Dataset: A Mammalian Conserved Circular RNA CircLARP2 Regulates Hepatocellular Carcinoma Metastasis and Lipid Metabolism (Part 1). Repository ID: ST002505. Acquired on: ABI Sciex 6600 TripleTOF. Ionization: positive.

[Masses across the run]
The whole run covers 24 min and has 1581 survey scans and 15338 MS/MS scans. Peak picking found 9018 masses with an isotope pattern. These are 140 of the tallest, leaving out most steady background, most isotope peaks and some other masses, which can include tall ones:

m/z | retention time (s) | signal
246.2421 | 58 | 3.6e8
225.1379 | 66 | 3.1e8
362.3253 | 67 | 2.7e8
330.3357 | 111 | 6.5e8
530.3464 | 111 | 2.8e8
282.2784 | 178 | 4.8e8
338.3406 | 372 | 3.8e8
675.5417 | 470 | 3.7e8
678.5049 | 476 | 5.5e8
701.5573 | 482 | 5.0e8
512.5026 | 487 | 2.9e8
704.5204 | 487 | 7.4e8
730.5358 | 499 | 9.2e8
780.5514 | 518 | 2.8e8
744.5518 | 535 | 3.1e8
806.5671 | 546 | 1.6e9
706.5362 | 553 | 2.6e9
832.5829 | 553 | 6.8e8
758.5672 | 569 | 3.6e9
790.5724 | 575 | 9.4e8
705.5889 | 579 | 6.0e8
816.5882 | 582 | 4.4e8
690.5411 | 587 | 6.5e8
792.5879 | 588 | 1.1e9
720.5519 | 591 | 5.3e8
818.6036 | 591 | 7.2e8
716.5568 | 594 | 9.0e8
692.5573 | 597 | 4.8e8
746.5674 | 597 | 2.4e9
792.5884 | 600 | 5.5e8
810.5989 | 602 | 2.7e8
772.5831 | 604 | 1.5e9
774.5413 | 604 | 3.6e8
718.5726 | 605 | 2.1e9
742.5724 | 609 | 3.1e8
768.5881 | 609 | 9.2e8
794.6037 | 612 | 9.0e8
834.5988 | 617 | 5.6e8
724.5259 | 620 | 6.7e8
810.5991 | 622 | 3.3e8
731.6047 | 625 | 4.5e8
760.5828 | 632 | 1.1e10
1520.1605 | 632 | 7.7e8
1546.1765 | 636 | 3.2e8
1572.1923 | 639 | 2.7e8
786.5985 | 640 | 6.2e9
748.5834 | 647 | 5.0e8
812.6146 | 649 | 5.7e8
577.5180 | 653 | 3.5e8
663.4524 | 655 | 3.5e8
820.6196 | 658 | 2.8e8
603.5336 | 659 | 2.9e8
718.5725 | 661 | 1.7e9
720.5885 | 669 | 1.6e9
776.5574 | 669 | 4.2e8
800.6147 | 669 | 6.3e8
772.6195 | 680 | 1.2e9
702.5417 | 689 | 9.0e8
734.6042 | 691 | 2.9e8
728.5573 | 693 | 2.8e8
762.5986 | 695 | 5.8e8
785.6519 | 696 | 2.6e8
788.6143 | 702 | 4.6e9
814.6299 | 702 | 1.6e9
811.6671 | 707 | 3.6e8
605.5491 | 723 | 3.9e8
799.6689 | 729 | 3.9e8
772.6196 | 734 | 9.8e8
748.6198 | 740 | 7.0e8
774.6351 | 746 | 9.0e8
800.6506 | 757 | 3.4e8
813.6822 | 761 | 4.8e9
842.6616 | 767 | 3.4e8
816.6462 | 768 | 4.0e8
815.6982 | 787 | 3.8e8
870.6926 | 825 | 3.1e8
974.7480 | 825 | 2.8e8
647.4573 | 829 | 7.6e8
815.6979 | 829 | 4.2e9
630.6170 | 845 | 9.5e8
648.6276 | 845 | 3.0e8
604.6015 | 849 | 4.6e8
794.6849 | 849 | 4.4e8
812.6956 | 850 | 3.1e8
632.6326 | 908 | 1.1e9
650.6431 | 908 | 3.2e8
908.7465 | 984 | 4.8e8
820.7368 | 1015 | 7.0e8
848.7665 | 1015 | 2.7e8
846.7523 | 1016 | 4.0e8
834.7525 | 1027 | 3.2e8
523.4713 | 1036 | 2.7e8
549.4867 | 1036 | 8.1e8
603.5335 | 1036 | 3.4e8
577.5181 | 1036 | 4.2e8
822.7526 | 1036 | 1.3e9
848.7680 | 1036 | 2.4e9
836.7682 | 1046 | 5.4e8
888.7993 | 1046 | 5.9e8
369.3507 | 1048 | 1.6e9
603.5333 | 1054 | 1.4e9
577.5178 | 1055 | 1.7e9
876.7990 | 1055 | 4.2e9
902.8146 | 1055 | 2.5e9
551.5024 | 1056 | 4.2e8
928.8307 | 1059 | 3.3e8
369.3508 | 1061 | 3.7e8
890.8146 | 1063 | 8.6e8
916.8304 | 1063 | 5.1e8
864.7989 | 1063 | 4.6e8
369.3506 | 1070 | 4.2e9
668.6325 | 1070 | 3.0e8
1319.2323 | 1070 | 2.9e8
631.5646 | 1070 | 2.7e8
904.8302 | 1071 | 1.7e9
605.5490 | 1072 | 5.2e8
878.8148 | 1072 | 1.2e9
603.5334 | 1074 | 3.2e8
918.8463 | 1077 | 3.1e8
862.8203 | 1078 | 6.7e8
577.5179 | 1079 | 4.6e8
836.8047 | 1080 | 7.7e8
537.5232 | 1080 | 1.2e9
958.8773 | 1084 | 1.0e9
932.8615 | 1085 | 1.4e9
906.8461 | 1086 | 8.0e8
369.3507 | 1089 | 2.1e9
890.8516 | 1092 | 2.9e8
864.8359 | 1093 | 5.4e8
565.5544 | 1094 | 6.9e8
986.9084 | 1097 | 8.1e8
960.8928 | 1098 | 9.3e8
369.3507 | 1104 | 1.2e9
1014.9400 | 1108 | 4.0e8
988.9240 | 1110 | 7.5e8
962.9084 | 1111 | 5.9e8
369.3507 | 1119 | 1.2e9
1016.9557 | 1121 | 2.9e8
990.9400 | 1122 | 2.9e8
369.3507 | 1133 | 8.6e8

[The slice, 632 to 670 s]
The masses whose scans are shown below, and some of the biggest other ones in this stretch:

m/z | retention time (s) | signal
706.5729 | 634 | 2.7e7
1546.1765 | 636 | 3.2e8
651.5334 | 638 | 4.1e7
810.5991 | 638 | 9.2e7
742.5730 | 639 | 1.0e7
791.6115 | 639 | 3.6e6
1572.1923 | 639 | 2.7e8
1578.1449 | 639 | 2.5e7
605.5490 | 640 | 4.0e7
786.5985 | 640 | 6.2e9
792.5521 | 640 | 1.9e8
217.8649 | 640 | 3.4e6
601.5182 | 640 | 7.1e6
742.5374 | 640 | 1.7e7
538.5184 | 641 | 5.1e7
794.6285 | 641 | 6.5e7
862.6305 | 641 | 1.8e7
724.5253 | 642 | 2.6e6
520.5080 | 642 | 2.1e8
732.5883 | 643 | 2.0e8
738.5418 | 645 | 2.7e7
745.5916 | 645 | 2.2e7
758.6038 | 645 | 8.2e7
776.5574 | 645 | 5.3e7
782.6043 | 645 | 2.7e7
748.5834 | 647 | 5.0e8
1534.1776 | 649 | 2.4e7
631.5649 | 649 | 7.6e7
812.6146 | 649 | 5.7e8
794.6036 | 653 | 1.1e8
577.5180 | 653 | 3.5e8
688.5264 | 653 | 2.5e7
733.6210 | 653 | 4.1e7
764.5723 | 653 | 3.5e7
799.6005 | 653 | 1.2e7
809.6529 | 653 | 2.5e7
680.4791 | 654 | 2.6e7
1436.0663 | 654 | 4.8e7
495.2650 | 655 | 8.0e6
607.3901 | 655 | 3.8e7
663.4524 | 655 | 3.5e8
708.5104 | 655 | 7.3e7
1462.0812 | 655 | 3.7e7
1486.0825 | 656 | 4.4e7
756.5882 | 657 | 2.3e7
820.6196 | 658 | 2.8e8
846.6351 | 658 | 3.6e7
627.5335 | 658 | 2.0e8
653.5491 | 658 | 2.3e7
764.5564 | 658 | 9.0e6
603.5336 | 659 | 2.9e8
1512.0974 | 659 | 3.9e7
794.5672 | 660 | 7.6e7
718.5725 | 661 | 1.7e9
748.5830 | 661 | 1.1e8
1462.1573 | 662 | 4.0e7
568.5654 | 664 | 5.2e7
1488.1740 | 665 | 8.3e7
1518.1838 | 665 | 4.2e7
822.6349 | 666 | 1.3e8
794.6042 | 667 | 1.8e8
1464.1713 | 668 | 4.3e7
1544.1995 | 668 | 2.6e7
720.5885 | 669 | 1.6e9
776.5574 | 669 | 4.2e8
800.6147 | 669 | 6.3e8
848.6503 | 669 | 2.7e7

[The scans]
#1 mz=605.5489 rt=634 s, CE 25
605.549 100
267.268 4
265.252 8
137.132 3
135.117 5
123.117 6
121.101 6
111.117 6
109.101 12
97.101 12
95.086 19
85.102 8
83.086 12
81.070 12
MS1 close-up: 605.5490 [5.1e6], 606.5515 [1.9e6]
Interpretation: Ion formula C39H73O4+; adduct and structure open.
Peaks:
- 81.070: C6H9+
- 83.086: C6H11+
- 85.102: C6H13+
- 95.086: C7H11+
- 97.101: C7H13+
- 109.101: C8H13+
- 111.117: C8H15+
- 121.101: C9H13+
- 123.117: C9H15+
- 135.117: C10H15+
- 137.132: C10H17+
- 265.252: C18H33O+
- 267.268: C18H35O+
- 605.549: precursor

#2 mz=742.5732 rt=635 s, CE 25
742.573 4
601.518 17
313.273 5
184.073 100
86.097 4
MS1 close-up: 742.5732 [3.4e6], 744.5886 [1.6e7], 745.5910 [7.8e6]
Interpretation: Level 3: PC O-34:3 | C42H80NO7P | [M+H]+.
Peaks:
- 184.073: C5H15NO4P+
- 313.273: C19H37O3+
- 601.518: C39H69O4+
- 742.573: precursor

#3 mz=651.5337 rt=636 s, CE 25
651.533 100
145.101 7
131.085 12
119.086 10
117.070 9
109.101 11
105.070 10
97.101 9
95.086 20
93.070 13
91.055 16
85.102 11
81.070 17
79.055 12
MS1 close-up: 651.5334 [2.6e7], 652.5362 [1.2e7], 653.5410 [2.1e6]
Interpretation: C43H71O4+; most likely C43H72O5 as [M+H-H2O]+. No structure assigned.
Peaks:
- 79.055: C6H7+
- 81.070: C6H9+
- 85.102: C6H13+
- 91.055: C7H7+
- 93.070: C7H9+
- 95.086: C7H11+
- 97.101: C7H13+
- 105.070: C8H9+
- 109.101: C8H13+
- 117.070: C9H9+
- 119.086: C9H11+
- 131.085: C10H11+
- 145.101: C11H13+
- 651.533: precursor

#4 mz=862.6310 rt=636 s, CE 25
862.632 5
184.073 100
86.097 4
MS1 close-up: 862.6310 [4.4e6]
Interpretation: C50H89NO8P+; most likely C50H88NO8P as [M+H]+. No structure assigned.
Peaks:
- 184.073: C5H15NO4P+
- 862.632: precursor

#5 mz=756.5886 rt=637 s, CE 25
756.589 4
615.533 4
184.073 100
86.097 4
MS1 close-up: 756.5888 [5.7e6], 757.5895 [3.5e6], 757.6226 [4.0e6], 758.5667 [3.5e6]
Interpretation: Tentative composition C43H83NO7P+.
Peaks:
- 184.073: C5H15NO4P+
- 756.589: precursor

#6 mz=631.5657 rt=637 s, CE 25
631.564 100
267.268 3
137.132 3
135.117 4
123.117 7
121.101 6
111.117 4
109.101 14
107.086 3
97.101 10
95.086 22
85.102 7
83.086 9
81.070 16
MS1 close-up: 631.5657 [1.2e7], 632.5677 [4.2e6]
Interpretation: C41H75O4+; most likely C41H76O5 as [M+H-H2O]+. No structure assigned. Class: Glycerolipids.
Peaks:
- 81.070: C6H9+
- 83.086: C6H11+
- 85.102: C6H13+
- 95.086: C7H11+
- 97.101: C7H13+
- 107.086: C8H11+
- 109.101: C8H13+
- 111.117: C8H15+
- 121.101: C9H13+
- 123.117: C9H15+
- 135.117: C10H15+
- 137.132: C10H17+
- 267.268: C18H35O+
- 631.564: precursor

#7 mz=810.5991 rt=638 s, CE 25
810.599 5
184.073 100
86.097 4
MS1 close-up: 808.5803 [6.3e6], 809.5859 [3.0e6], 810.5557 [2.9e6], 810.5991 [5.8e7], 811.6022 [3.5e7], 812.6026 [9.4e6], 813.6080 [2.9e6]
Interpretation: C46H85NO8P+; most likely C46H84NO8P as [M+H]+. No structure assigned. Class: Glycerophospholipids.
Peaks:
- 184.073: C5H15NO4P+
- 810.599: precursor

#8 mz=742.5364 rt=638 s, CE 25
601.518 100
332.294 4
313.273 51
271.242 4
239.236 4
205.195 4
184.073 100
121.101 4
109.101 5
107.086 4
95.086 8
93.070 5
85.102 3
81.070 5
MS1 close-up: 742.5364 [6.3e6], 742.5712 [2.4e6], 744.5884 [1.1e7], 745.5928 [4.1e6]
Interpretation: Ion formula C41H77NO8P+; adduct and structure open. Class: Glycerophospholipids.
Peaks:
- 81.070: C6H9+
- 93.070: C7H9+
- 95.086: C7H11+
- 109.101: C8H13+
- 121.101: C9H13+
- 184.073: C5H15NO4P+
- 205.195: C15H25+
- 601.518: C39H69O4+ (loss of C2H8NO4P)

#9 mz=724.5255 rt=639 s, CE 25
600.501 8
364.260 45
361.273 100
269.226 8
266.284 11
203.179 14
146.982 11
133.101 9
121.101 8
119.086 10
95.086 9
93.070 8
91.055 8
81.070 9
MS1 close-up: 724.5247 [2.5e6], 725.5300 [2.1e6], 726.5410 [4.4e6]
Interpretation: Ion formula C41H75NO7P+; adduct and structure open. Class: Glycerophospholipids.
Peaks:
- 81.070: C6H9+
- 91.055: C7H7+
- 93.070: C7H9+
- 95.086: C7H11+
- 119.086: C9H11+
- 121.101: C9H13+
- 133.101: C10H13+
- 203.179: C15H23+
- 266.284: C18H36N+
- 269.226: C20H29+
- 361.273: C23H37O3+
- 364.260: C18H39NO4P+

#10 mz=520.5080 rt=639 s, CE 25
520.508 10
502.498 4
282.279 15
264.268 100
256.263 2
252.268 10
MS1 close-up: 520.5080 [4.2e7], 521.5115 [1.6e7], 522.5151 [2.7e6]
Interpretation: [M+H-H2O]+ of Cer 18:1;O2/16:0, C34H67NO3 (rule-based lipid annotation). Double-bond positions are not determined.
Peaks:
- 252.268: C17H34N+
- 264.268: C18H34N+
- 282.279: C18H36NO+
- 502.498: C34H64NO+ (loss of H2O)
- 520.508: precursor

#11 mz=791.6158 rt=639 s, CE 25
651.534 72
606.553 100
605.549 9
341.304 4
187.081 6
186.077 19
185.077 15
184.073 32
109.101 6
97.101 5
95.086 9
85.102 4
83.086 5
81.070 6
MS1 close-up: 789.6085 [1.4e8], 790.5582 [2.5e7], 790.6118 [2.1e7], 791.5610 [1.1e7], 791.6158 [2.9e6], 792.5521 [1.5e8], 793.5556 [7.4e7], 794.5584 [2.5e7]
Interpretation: Fragments with one fitting formula: 109.101 C8H13+, 97.101 C7H13+, 95.086 C7H11+, 81.070 C6H9+. Formula: undetermined. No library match. The spectrum may be mixed.

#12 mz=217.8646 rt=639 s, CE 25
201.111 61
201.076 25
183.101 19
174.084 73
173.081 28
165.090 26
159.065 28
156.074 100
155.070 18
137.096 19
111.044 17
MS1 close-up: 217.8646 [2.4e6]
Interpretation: Formula: undetermined. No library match.

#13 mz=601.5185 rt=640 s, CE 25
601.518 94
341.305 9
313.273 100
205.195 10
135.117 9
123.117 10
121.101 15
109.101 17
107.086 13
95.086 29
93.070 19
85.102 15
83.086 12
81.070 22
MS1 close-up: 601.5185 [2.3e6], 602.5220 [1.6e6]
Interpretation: Tentative composition C39H69O4+.
Peaks:
- 81.070: C6H9+
- 83.086: C6H11+
- 85.102: C6H13+
- 93.070: C7H9+
- 95.086: C7H11+
- 107.086: C8H11+
- 109.101: C8H13+
- 121.101: C9H13+
- 123.117: C9H15+
- 135.117: C10H15+
- 205.195: C15H25+
- 313.273: C19H37O3+
- 341.305: C21H41O3+
- 601.518: precursor

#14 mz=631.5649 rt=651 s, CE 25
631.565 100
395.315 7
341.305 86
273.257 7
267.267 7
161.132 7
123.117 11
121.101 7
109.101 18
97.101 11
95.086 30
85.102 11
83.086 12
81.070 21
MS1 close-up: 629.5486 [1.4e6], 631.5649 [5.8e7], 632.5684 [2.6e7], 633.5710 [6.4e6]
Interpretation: C41H75O4+; most likely C41H76O5 as [M+H-H2O]+. No structure assigned.
Peaks:
- 81.070: C6H9+
- 83.086: C6H11+
- 85.102: C6H13+
- 95.086: C7H11+
- 97.101: C7H13+
- 109.101: C8H13+
- 121.101: C9H13+
- 123.117: C9H15+
- 161.132: C12H17+
- 341.305: C21H41O3+
- 631.565: precursor

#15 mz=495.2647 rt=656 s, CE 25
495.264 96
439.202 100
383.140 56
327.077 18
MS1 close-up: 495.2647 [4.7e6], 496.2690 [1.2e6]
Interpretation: Ion formula C30H40O4P+; adduct and structure open. Possibly formed in the source.

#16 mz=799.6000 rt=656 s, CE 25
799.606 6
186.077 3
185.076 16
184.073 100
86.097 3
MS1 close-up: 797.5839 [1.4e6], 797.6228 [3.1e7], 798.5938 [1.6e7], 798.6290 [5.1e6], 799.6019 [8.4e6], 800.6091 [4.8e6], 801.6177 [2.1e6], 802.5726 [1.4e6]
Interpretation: Tentative composition C45H85NO8P+.

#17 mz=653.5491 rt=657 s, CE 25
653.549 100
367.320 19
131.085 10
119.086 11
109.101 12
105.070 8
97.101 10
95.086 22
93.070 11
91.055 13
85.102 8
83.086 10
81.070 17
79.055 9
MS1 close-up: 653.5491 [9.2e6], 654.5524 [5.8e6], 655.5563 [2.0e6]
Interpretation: Tentative composition C43H73O4+. Class: Glycerolipids.
Peaks:
- 79.055: C6H7+
- 81.070: C6H9+
- 83.086: C6H11+
- 85.102: C6H13+
- 91.055: C7H7+
- 93.070: C7H9+
- 95.086: C7H11+
- 97.101: C7H13+
- 105.070: C8H9+
- 109.101: C8H13+
- 119.086: C9H11+
- 131.085: C10H11+
- 367.320: C23H43O3+
- 653.549: precursor

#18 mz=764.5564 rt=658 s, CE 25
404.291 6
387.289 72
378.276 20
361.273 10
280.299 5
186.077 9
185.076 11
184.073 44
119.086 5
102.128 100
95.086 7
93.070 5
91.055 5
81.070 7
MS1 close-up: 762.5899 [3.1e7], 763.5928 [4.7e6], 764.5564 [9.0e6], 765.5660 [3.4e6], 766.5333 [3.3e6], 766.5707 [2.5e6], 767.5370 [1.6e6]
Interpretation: Ion formula C44H79NO7P+; adduct and structure open. This scan alone may not settle the call.
Peaks:
- 81.070: C6H9+
- 91.055: C7H7+
- 93.070: C7H9+
- 95.086: C7H11+
- 102.128: C6H16N+
- 119.086: C9H11+
- 184.073: C5H15NO4P+
- 280.299: C19H38N+
- 361.273: C23H37O3+
- 378.276: C19H41NO4P+
- 387.289: C25H39O3+
- 404.291: C21H43NO4P+

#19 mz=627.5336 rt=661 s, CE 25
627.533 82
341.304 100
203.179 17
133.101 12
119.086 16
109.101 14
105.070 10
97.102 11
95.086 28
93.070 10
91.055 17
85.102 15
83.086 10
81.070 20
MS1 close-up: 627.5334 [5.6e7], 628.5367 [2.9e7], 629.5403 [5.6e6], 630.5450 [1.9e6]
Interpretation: Ion formula C41H71O4+; adduct and structure open.
Peaks:
- 81.070: C6H9+
- 83.086: C6H11+
- 85.102: C6H13+
- 91.055: C7H7+
- 93.070: C7H9+
- 95.086: C7H11+
- 97.102: C7H13+
- 105.070: C8H9+
- 109.101: C8H13+
- 119.086: C9H11+
- 133.101: C10H13+
- 203.179: C15H23+
- 341.304: C21H41O3+
- 627.533: precursor

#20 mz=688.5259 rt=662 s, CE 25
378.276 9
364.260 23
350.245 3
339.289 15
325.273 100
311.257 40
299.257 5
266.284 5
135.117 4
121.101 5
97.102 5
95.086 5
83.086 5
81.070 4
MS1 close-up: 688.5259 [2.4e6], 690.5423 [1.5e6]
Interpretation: C38H75NO7P+; most likely C38H74NO7P as [M+H]+. No structure assigned.
Peaks:
- 83.086: C6H11+
- 95.086: C7H11+
- 97.102: C7H13+
- 121.101: C9H13+
- 135.117: C10H15+
- 266.284: C18H36N+
- 311.257: C19H35O3+
- 325.273: C20H37O3+
- 339.289: C21H39O3+
- 364.260: C18H39NO4P+
- 378.276: C19H41NO4P+

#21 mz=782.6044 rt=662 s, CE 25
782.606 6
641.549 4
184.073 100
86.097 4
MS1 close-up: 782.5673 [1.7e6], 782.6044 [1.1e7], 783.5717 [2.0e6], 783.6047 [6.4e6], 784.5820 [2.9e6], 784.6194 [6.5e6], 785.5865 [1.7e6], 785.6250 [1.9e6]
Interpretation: Ion formula C45H85NO7P+; adduct and structure open. Class: Glycerophospholipids.
Peaks:
- 184.073: C5H15NO4P+
- 782.606: precursor

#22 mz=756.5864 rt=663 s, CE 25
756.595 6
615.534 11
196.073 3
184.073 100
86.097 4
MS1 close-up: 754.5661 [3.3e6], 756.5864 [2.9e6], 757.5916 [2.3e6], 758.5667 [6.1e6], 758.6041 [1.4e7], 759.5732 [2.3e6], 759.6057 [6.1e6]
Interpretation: Ion formula C43H83NO7P+; adduct and structure open.
Peaks:
- 86.097: C5H12N+
- 184.073: C5H15NO4P+
- 615.534: C40H71O4+
- 756.595: precursor

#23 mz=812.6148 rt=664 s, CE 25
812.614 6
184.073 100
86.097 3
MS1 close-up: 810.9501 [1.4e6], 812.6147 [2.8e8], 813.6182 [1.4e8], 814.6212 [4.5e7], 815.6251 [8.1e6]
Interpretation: Lipid PC 38:3 (C46H86NO8P, [M+H]+); chains and positions are not fixed.
Peaks:
- 184.073: C5H15NO4P+
- 812.614: precursor

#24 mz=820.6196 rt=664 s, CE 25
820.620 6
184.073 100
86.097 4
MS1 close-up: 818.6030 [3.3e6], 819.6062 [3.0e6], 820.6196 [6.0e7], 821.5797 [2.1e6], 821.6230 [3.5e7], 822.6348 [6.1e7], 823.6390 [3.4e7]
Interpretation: C48H87NO7P+; most likely C48H86NO7P as [M+H]+. No structure assigned.
Peaks:
- 184.073: C5H15NO4P+
- 820.620: precursor

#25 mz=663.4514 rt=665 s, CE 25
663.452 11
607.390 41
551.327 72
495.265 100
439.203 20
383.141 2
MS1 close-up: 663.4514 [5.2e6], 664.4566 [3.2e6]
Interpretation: C42H63O4P, seen as [M+H]+. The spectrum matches Tris(2,4-di-tert-butylphenyl)phosphate, CC(C)(C)c1ccc(OP(=O)(Oc2ccc(C(C)(C)C)cc2C(C)(C)C)Oc2ccc(C(C)(C)C)cc2C(C)(C)C)c(C(C)(C)C)c1 (MSI level 2).
Peaks:
- 383.141: C22H24O4P+
- 439.203: C26H32O4P+
- 495.265: C30H40O4P+ (loss of C12H24)
- 551.327: C34H48O4P+ (loss of C8H16)
- 607.390: C38H56O4P+ (loss of C4H8)
- 663.452: precursor

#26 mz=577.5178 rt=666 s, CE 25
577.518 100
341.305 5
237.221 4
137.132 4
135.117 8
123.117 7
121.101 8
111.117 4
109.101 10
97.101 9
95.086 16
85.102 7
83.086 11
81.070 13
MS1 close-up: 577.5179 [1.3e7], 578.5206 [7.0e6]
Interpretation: Ion formula C37H69O4+; adduct and structure open.
Peaks:
- 81.070: C6H9+
- 83.086: C6H11+
- 85.102: C6H13+
- 95.086: C7H11+
- 97.101: C7H13+
- 109.101: C8H13+
- 111.117: C8H15+
- 121.101: C9H13+
- 123.117: C9H15+
- 135.117: C10H15+
- 137.132: C10H17+
- 237.221: C16H29O+
- 341.305: C21H41O3+
- 577.518: precursor

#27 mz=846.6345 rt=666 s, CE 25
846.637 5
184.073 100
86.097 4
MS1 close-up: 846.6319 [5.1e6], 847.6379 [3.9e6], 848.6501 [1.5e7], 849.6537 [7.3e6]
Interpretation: C50H89NO7P+; most likely C50H88NO7P as [M+H]+. No structure assigned.
Peaks:
- 184.073: C5H15NO4P+
- 846.637: precursor

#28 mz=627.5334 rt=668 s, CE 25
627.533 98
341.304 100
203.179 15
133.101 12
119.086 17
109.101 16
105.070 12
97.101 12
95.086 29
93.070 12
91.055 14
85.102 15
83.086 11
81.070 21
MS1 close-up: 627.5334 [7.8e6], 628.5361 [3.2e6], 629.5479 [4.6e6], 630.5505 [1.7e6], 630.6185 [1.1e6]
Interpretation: Ion formula C41H71O4+; adduct and structure open.
Peaks:
- 81.070: C6H9+
- 83.086: C6H11+
- 85.102: C6H13+
- 91.055: C7H7+
- 93.070: C7H9+
- 95.086: C7H11+
- 97.101: C7H13+
- 105.070: C8H9+
- 109.101: C8H13+
- 119.086: C9H11+
- 133.101: C10H13+
- 203.179: C15H23+
- 341.304: C21H41O3+
- 627.533: precursor

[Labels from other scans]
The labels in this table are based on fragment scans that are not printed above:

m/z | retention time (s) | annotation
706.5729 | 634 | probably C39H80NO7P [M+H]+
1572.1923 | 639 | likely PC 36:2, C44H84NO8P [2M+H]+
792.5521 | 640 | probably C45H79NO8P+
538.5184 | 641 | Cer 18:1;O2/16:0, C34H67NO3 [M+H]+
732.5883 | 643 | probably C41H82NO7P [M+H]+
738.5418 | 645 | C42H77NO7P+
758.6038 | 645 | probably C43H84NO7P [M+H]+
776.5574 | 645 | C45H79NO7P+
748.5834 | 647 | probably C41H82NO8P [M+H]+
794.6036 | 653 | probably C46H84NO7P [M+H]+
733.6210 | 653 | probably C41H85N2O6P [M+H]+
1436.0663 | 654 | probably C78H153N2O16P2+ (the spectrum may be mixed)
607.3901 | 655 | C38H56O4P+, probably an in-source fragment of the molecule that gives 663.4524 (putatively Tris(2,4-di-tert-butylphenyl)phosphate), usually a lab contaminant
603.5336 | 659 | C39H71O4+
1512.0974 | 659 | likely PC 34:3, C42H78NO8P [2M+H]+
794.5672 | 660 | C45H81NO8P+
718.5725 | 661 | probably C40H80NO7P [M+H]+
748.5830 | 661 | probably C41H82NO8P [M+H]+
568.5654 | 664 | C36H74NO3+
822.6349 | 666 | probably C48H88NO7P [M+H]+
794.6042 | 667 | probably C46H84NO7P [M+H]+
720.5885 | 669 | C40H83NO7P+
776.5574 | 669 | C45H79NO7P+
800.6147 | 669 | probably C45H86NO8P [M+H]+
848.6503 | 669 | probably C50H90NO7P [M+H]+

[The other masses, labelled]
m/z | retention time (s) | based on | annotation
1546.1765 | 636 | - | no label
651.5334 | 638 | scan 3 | probably C43H72O5 [M+H-H2O]+
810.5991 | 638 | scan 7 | probably C46H84NO8P [M+H]+
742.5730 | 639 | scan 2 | PC O-34:3, C42H80NO7P [M+H]+
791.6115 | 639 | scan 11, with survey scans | probably an isotope peak of 786.5985
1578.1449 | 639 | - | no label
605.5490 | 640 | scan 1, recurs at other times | C39H73O4+ (perhaps background, or a peak's tail)
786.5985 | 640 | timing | probably [M+H]+ of the molecule that gives 1572.1923 (likely PC 36:2)
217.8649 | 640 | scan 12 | no label
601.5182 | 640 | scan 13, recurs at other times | tentatively C39H69O4+ (perhaps background, or a peak's tail)
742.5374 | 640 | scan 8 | C41H77NO8P+
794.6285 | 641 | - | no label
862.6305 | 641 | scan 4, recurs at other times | probably C50H88NO8P [M+H]+ (perhaps background, or a peak's tail)
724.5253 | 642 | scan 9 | C41H75NO7P+
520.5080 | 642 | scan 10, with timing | probably [M+H-H2O]+ of the molecule that gives 538.5184 (Cer 18:1;O2/16:0)
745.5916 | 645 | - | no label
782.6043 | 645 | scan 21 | C45H85NO7P+
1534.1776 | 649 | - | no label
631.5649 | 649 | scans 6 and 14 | probably C41H76O5 [M+H-H2O]+
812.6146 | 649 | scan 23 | PC 38:3, C46H86NO8P [M+H]+
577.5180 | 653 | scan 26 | C37H69O4+
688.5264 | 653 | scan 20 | probably C38H74NO7P [M+H]+
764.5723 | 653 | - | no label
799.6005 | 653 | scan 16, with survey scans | probably an isotope peak of 798.5939
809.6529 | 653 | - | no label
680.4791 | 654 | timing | probably [M+NH4]+ of the molecule that gives 663.4524 (putatively Tris(2,4-di-tert-butylphenyl)phosphate), usually a lab contaminant
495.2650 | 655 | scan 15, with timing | C30H40O4P+, probably an in-source fragment of the molecule that gives 663.4524 (putatively Tris(2,4-di-tert-butylphenyl)phosphate), usually a lab contaminant
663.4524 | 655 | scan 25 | putatively Tris(2,4-di-tert-butylphenyl)phosphate, C42H63O4P [M+H]+, usually a lab contaminant
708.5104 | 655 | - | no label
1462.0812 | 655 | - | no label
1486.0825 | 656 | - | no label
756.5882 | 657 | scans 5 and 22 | tentatively C43H83NO7P+
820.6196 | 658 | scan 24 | probably C48H86NO7P [M+H]+
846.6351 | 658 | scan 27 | probably C50H88NO7P [M+H]+
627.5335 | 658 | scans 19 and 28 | C41H71O4+
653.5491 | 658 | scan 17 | tentatively C43H73O4+
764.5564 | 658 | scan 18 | probably C44H79NO7P+
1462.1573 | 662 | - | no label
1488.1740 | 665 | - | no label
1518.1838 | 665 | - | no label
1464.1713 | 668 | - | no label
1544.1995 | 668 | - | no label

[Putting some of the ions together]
- At 639 s, 2 masses probably come from one molecule, likely PC 36:2 (C44H84NO8P): 1572.1923 [2M+H]+ and 786.5985 [M+H]+.
- At 641 s, 2 masses probably come from one molecule, Cer 18:1;O2/16:0 (C34H67NO3): 538.5184 [M+H]+ and 520.5080 [M+H-H2O]+.
- At 655 s, 4 masses probably come from one molecule, putatively Tris(2,4-di-tert-butylphenyl)phosphate (C42H63O4P), usually a lab contaminant: 663.4524 [M+H]+, 680.4791 [M+NH4]+, 495.2650 fragment and 607.3901 fragment.